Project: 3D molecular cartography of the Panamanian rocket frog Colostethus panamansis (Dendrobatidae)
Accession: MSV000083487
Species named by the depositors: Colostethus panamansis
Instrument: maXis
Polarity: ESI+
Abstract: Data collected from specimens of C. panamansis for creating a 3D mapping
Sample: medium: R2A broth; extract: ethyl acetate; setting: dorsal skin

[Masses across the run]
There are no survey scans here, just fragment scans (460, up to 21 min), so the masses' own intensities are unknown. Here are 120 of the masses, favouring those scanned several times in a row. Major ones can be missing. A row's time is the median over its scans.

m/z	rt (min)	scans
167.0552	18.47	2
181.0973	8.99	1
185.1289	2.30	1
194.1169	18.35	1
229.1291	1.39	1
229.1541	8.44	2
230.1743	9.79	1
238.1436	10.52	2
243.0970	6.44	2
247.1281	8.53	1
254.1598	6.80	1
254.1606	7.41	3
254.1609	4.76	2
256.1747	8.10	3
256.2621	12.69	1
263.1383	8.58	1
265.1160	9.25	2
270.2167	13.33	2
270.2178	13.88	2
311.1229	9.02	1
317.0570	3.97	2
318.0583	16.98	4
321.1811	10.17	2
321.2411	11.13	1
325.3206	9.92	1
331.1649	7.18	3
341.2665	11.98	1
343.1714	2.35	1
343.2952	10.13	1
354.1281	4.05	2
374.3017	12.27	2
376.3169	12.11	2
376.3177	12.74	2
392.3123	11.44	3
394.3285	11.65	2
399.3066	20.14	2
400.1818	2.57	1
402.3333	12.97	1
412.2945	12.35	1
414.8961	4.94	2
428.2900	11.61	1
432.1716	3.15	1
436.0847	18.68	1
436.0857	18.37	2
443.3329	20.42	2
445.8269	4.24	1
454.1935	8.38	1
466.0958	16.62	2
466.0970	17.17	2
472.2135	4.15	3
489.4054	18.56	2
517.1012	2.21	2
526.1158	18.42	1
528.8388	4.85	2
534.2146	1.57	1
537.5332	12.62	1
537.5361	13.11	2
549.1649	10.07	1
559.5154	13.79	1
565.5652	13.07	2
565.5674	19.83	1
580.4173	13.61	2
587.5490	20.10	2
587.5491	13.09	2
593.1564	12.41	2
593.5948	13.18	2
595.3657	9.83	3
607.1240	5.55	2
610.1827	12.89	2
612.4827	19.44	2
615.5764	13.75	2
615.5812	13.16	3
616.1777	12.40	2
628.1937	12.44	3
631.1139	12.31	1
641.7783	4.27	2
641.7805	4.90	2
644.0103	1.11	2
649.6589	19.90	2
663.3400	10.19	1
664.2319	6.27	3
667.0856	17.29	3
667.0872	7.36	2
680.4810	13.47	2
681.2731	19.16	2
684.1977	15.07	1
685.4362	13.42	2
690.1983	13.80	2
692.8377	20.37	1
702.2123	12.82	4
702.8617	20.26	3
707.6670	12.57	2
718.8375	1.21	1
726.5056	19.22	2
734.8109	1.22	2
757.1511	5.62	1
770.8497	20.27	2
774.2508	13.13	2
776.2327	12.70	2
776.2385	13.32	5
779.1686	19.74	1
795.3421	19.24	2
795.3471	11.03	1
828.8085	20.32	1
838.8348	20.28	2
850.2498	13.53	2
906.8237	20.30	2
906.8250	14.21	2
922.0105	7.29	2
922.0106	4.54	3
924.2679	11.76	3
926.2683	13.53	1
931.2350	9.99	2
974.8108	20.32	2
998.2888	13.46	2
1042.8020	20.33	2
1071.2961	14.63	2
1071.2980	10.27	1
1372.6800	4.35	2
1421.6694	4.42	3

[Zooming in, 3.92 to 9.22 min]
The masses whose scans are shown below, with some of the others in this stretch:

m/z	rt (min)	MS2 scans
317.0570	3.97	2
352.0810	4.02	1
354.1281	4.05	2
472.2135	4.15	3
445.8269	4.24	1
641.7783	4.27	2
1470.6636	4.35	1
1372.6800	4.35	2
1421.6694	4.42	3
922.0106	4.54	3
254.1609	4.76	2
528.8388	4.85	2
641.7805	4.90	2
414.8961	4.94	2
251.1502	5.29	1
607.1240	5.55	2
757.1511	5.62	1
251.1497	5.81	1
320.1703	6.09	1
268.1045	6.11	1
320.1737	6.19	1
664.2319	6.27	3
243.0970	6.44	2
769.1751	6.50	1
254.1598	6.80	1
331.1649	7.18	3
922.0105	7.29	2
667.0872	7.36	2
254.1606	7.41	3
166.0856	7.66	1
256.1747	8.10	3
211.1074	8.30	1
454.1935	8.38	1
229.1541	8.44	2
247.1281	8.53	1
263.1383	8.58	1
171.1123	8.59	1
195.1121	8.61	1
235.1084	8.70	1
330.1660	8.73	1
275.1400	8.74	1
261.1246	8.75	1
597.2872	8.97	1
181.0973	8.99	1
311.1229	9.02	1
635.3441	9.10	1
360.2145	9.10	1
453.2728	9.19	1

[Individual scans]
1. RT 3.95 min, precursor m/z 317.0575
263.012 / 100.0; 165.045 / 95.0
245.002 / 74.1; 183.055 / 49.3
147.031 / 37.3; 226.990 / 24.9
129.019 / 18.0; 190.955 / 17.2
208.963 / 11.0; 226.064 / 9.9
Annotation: Reads as metal adduct ion.

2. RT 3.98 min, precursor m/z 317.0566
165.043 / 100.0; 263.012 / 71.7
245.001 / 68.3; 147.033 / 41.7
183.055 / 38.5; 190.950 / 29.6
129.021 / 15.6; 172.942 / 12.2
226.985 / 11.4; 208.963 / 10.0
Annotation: Reads as metal adduct ion.

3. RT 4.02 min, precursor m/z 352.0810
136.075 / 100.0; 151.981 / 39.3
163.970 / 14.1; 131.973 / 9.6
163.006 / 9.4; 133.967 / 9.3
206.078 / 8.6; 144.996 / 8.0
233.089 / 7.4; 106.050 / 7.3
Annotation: Candidate ion formulas, none certain: C11H18N3O8S+, score 0.14.

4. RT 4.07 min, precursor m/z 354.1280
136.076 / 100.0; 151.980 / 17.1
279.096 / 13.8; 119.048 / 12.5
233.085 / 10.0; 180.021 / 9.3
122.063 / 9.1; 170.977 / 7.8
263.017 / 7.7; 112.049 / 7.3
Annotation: Mass differences fit C2H5NO2 to 279.096. By mass alone: 112.049 C4H6N3O+.

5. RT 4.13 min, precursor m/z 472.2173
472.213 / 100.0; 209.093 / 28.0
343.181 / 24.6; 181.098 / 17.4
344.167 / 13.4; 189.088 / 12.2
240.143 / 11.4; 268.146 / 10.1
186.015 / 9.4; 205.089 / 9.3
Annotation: Unknown.

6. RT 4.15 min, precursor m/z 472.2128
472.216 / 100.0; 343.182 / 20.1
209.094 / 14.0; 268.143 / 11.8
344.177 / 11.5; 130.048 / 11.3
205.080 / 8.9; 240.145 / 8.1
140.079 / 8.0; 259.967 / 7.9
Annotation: No annotation.

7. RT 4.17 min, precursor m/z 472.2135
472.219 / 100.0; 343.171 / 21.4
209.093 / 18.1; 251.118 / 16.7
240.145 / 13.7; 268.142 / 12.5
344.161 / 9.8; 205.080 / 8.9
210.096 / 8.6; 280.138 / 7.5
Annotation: Candidate ion formulas, none certain: C22H35NO8P+, score 0.27; C17H34N3O12+, score 0.11. Mass differences fit C5H7NO3 to 343.171.

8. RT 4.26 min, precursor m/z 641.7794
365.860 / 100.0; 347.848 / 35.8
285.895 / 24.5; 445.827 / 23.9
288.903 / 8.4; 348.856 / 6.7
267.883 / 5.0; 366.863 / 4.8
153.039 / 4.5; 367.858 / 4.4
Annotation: Reads as inorganic or metal-containing ion.

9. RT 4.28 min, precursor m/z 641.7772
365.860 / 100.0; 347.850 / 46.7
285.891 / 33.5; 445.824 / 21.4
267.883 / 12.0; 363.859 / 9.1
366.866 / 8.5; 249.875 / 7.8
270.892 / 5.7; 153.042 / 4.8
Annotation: Reads as inorganic or metal-containing ion.

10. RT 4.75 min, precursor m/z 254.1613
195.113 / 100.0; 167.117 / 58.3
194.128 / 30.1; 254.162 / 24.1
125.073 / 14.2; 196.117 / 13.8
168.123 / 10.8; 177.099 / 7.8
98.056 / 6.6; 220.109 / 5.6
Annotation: Tentatively Verpacamide A, NC(N)=NCCCC1NC(=O)C2CCCN2C1=O or a related isomer (C11H19N5O2, [M+H]+). Likely class: Carboxylic acids and derivatives.
Assigned peaks:
167.117: C9H15N2O+ loss of C2H5N3O
194.128: C10H16N3O+ loss of CH4N2O
195.113: C10H15N2O2+ loss of CH5N3
254.162: C11H20N5O2+ precursor
Ranked candidates for C11H19N5O2 [M+H]+:
Verpacamide A, NC(N)=NCCCC1NC(=O)C2CCCN2C1=O (46%)
none of these (54%)

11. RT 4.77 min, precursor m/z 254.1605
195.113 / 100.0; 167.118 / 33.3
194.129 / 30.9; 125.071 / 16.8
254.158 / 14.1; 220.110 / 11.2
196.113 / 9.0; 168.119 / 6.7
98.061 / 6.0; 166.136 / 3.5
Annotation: Tentatively Verpacamide A, NC(N)=NCCCC1NC(=O)C2CCCN2C1=O or a related isomer (C11H19N5O2, [M+H]+). Likely class: Carboxylic acids and derivatives.
Assigned peaks:
98.061: C5H8NO+ loss of C6H12N4O
125.071: C6H9N2O+ loss of C5H11N3O
167.118: C9H15N2O+ loss of C2H5N3O
194.129: C10H16N3O+ loss of CH4N2O
195.113: C10H15N2O2+ loss of CH5N3
254.158: C11H20N5O2+ precursor

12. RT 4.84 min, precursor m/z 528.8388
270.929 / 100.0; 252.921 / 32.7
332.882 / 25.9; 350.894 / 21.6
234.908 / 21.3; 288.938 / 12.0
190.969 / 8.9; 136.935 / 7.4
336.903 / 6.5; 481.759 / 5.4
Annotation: Reads as inorganic or metal-containing ion.

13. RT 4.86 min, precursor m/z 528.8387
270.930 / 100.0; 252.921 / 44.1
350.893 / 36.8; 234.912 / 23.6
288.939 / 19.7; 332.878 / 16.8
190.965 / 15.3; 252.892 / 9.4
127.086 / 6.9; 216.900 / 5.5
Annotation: Reads as inorganic or metal-containing ion.

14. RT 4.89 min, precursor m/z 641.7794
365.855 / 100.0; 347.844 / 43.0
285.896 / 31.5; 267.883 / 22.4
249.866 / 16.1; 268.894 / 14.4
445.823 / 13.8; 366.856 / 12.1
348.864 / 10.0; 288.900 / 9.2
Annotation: Reads as inorganic or metal-containing ion.

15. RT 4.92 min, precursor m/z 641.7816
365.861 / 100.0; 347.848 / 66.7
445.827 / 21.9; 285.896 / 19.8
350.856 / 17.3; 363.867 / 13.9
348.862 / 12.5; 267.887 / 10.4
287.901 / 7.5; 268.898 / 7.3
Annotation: Reads as inorganic or metal-containing ion.

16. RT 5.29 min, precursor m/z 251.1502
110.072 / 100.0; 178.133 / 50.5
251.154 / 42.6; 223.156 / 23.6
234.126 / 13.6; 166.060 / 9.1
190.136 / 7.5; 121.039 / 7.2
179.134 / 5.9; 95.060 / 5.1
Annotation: Ion formula C12H19N4O2+; adduct and structure open. Likely class: Carboxylic acids and derivatives.
Assigned peaks:
95.060: C5H7N2+ loss of C7H12N2O2
110.072: C5H8N3+ loss of C7H11NO2
121.039: C6H5N2O+ loss of C6H14N2O
166.060: C7H8N3O2+ loss of C5H11N
178.133: C10H16N3+ loss of C2H3NO2
190.136: C11H16N3+ loss of CH3NO2
223.156: C11H19N4O+ loss of CO
234.126: C12H16N3O2+ loss of NH3

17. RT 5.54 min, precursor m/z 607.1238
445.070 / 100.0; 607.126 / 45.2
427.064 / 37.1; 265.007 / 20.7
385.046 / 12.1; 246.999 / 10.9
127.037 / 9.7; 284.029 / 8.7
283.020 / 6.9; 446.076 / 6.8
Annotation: Mass differences fit C6H10O5 to 445.070, C6H12O6 to 427.064.

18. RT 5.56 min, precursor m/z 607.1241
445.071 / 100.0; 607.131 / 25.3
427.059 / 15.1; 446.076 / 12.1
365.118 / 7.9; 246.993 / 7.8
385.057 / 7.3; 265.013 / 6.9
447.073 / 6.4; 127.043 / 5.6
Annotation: Candidate ion formulas, none certain: C22H27N2O18+, score 0.09. Mass differences fit C6H10O5 to 445.071, C6H12O6 to 427.059.

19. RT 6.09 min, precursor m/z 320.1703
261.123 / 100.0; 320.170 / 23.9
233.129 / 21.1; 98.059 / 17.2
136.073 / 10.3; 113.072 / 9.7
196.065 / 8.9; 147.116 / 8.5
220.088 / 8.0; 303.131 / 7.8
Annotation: Tentatively N=C(N)NCCCC1NC(=O)C(Cc2ccc(O)cc2)NC1=O or a related isomer (C15H21N5O3, [M+H]+). A better scan would help confirm this.
Assigned peaks:
98.059: C5H8NO+
113.072: C5H9N2O+
136.073: C3H10N3O3+ loss of C12H12N2
147.116: C11H15+ loss of C4H7N5O3
220.088: C14H10N3+
233.129: C13H17N2O2+ loss of C2H5N3O
261.123: C14H17N2O3+ loss of CH5N3
320.170: C15H22N5O3+ precursor

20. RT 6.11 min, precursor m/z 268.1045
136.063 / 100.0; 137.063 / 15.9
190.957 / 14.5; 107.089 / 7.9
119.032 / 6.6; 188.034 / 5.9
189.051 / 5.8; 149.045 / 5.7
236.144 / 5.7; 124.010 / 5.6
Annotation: C10H14N5O4+; most likely C10H13N5O4 as [M+H]+. No structure assigned. Likely class: Purine nucleosides.
Assigned peaks:
149.045: C6H5N4O+ loss of C4H9NO3
Ranked candidates for C10H13N5O4 [M+H]+:
Adenosine, Nc1ncnc2c1ncn2C1OC(CO)C(O)C1O (16%)
none of these (84%)

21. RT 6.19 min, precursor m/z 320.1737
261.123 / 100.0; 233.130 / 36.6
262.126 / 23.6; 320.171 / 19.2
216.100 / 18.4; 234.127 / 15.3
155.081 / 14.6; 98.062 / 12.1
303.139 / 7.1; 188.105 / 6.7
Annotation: Tentatively N=C(N)NCCCC1NC(=O)C(Cc2ccc(O)cc2)NC1=O or a related isomer (C15H21N5O3, [M+H]+).
Assigned peaks:
98.062: C5H8NO+
155.081: C7H11N2O2+ loss of C8H11N3O
233.130: C13H17N2O2+ loss of C2H5N3O
261.123: C14H17N2O3+ loss of CH5N3
320.171: C15H22N5O3+ precursor

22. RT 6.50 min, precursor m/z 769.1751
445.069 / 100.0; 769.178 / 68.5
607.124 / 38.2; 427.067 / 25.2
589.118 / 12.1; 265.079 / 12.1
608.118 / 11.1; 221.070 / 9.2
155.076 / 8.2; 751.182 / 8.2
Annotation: Mass differences fit C6H10O5 to 607.124, C12H20O10 to 445.069.

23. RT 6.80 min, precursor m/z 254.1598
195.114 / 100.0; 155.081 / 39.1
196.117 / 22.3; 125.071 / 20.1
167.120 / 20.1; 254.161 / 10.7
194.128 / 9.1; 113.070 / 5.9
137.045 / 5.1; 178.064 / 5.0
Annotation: Best ion formula, uncertain: C11H20N5O2+. A better scan would help confirm this.
Assigned peaks:
113.070: C5H9N2O+ loss of C6H11N3O
125.071: C6H9N2O+ loss of C5H11N3O
137.045: C5H5N4O+ loss of C6H15NO
155.081: C7H11N2O2+ loss of C4H9N3
194.128: C10H16N3O+ loss of CH4N2O
195.114: C10H15N2O2+ loss of CH5N3
254.161: C11H20N5O2+ precursor
Ranked candidates for C11H19N5O2 [M+H]+:
Verpacamide A, NC(N)=NCCCC1NC(=O)C2CCCN2C1=O (41%)
none of these (59%)

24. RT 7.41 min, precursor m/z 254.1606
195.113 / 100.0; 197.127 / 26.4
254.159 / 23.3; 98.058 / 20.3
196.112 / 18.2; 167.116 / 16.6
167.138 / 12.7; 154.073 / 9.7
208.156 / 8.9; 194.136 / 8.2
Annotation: Unassigned.

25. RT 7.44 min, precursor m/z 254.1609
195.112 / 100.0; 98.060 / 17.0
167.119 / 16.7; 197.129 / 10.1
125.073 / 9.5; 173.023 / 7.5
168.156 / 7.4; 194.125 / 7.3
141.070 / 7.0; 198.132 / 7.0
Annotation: No annotation.

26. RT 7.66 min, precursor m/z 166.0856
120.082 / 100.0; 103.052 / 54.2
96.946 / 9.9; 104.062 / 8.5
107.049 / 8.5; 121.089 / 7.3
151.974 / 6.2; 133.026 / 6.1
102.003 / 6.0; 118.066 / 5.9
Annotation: C9H12NO2+; most likely C9H11NO2 as [M+H]+. No structure assigned. A better scan would help confirm this.
Assigned peaks:
107.049: C7H7O+ loss of C2H5NO
118.066: C8H8N+ loss of CH4O2
120.082: C8H10N+ loss of CH2O2
Ranked candidates for C9H11NO2 [M+H]+:
Phenylalanine, NC(Cc1ccccc1)C(=O)O (24%)
none of these (76%)

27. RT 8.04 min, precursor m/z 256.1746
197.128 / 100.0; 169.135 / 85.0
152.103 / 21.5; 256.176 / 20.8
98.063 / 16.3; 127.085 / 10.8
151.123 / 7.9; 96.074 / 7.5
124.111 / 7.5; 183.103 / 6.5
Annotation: C11H22N5O2+; most likely C11H21N5O2 as [M+H]+. No structure assigned. Likely class: Carboxylic acids and derivatives.
Assigned peaks:
124.111: C8H14N+ loss of C3H8N4O2
151.123: C9H15N2+ loss of C2H7N3O2
169.135: C9H17N2O+ loss of C2H5N3O
197.128: C10H17N2O2+ loss of CH5N3
256.176: C11H22N5O2+ precursor
Ranked candidates for C11H21N5O2 [M+H]+:
CC(C)C1NC(=O)C(CCCNC(=N)N)NC1=O (in silico) (17%)
none of these (83%)

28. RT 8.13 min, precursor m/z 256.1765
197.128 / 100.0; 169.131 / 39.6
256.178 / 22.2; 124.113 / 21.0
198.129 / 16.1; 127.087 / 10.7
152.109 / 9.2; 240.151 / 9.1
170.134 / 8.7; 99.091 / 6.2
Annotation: C11H22N5O2+; most likely C11H21N5O2 as [M+H]+. No structure assigned.
Assigned peaks:
99.091: C5H11N2+ loss of C6H11N3O2
124.113: C8H14N+ loss of C3H8N4O2
127.087: C6H11N2O+ loss of C5H11N3O
197.128: C10H17N2O2+ loss of CH5N3
256.178: C11H22N5O2+ precursor
Ranked candidates for C11H21N5O2 [M+H]+:
CC(C)C1NC(=O)C(CCCNC(=N)N)NC1=O (in silico) (17%)
none of these (83%)

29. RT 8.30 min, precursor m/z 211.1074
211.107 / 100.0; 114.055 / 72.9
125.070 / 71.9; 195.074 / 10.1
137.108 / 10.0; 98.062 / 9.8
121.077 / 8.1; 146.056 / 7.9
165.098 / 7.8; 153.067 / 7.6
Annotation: Best ion formula, uncertain: C10H15N2O3+.
Assigned peaks:
98.062: C5H8NO+ loss of C5H7NO2
114.055: C5H8NO2+ loss of C5H7NO
121.077: C7H9N2+ loss of C3H6O3
125.070: C6H9N2O+ loss of C4H6O2
137.108: C8H13N2+ loss of C2H2O3
153.067: C7H9N2O2+ loss of C3H6O
195.074: C9H11N2O3+ loss of CH4
211.107: C10H15N2O3+ precursor

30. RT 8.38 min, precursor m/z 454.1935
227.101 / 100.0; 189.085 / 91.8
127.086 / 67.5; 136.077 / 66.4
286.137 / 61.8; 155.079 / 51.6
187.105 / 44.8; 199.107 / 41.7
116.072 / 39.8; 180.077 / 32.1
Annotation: By mass alone: 116.072 C5H10NO2+.

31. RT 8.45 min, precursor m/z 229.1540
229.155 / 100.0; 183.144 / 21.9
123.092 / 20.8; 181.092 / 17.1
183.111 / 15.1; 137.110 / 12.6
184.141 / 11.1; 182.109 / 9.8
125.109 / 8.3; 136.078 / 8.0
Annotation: Mass differences fit C2H6O to 183.111. By mass alone: 125.109 C7H13N2+.

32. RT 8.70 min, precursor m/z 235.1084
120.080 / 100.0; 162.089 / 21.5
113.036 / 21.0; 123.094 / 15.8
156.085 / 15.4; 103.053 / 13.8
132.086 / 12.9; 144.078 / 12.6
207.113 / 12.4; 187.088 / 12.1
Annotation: C12H15N2O3+; most likely C12H14N2O3 as [M+H]+. No structure assigned. Likely class: Carboxylic acids and derivatives.
Assigned peaks:
103.053: C8H7+ loss of C4H8N2O3
113.036: C4H5N2O2+ loss of C8H10O
120.080: C8H10N+ loss of C4H5NO3
187.088: C11H11N2O+ loss of CH4O2
207.113: C11H15N2O2+ loss of CO
Ranked candidates for C12H14N2O3 [M+H]+:
CYCLO(-PHE-SER), O=C1NC(Cc2ccccc2)C(=O)NC1CO (13%)
none of these (87%)

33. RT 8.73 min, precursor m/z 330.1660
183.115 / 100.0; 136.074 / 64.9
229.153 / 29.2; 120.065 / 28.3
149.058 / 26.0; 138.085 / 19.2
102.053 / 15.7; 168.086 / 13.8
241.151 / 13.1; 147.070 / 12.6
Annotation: By mass alone: 120.065 C4H10NO3+, 102.053 C4H8NO2+.

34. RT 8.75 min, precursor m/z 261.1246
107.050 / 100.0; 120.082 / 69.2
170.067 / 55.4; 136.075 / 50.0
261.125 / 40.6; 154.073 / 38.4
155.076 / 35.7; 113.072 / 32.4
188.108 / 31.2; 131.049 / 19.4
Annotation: Tentatively cyclo(tyrosyl-prolyl), O=C1NC(Cc2ccc(O)cc2)C(=O)N2CCCC12 or a related isomer (C14H16N2O3, [M+H]+). Likely class: Carboxylic acids and derivatives.
Assigned peaks:
107.050: C7H7O+ loss of C7H10N2O2
113.072: C5H9N2O+ loss of C9H8O2
120.082: C8H10N+ loss of C6H7NO3
131.049: C9H7O+ loss of C5H10N2O2
136.075: C8H10NO+ loss of C6H7NO2
188.108: C12H14NO+ loss of C2H3NO2
261.125: C14H17N2O3+ precursor

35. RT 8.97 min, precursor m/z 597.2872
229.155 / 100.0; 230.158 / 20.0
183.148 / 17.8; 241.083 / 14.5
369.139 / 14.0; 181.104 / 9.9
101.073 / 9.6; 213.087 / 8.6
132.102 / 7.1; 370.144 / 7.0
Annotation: C26H41N6O10+; most likely C26H40N6O10 as [M+H]+. No structure assigned.
Assigned peaks:
101.073: C4H9N2O+
132.102: C6H14NO2+
229.155: C11H21N2O3+
370.144: C12H24N3O10+

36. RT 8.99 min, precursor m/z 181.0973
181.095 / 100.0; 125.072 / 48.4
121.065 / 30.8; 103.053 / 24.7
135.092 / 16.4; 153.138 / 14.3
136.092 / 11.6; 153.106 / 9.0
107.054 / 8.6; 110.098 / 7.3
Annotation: Ion formula C9H13N2O2+; adduct and structure open.
Assigned peaks:
103.053: C8H7+ loss of CH6N2O2
110.098: C7H12N+ loss of C2HNO2
121.065: C8H9O+ loss of CH4N2O
125.072: C6H9N2O+ loss of C3H4O
135.092: C8H11N2+ loss of CH2O2
181.095: C9H13N2O2+ precursor

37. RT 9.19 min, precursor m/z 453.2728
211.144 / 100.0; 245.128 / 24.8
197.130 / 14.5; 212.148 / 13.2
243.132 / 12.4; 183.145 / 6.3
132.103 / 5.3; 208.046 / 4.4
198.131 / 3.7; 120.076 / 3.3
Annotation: Best ion formula, uncertain: C22H37N4O6+.
Assigned peaks:
132.103: C6H14NO2+
197.130: C10H17N2O2+
211.144: C11H19N2O2+
245.128: C14H17N2O2+

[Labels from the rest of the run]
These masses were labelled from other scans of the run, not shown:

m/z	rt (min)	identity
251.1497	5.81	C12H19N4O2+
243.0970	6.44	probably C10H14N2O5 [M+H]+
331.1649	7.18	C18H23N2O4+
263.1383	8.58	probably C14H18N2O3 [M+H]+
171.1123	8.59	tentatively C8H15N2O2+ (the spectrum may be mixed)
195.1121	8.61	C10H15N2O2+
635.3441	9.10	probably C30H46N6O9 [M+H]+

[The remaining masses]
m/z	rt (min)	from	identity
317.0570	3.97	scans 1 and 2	probably a metal adduct ion
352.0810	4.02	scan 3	not assigned
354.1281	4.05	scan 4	not assigned
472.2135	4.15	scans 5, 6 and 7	not assigned
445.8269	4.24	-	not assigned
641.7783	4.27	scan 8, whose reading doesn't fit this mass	not assigned
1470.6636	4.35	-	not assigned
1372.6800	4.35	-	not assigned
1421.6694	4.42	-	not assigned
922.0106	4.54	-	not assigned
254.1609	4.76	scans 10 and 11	tentatively Verpacamide A or an isomer, C11H19N5O2 [M+H]+
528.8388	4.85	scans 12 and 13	probably an inorganic or metal-containing ion
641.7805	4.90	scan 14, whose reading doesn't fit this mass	not assigned
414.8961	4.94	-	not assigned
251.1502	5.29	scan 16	C12H19N4O2+
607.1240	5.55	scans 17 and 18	not assigned
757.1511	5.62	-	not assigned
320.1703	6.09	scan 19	tentatively N=C(N)NCCCC1NC(=O)C(Cc2ccc(O)cc2)NC1=O or an isomer, C15H21N5O3 [M+H]+
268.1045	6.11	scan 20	probably C10H13N5O4 [M+H]+
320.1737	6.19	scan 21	tentatively N=C(N)NCCCC1NC(=O)C(Cc2ccc(O)cc2)NC1=O or an isomer, C15H21N5O3 [M+H]+
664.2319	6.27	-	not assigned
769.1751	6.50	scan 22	not assigned
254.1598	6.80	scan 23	tentatively C11H20N5O2+
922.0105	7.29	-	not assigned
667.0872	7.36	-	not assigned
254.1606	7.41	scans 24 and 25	not assigned
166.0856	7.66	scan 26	probably C9H11NO2 [M+H]+
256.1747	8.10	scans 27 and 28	probably C11H21N5O2 [M+H]+
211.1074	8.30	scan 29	tentatively C10H15N2O3+
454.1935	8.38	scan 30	not assigned
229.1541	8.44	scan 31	not assigned
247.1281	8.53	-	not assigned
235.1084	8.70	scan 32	probably C12H14N2O3 [M+H]+
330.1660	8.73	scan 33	not assigned
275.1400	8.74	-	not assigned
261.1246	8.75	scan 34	tentatively cyclo(tyrosyl-prolyl) or an isomer, C14H16N2O3 [M+H]+
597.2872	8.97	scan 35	probably C26H40N6O10 [M+H]+
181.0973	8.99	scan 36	C9H13N2O2+
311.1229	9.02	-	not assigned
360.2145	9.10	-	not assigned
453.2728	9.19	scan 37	tentatively C22H37N4O6+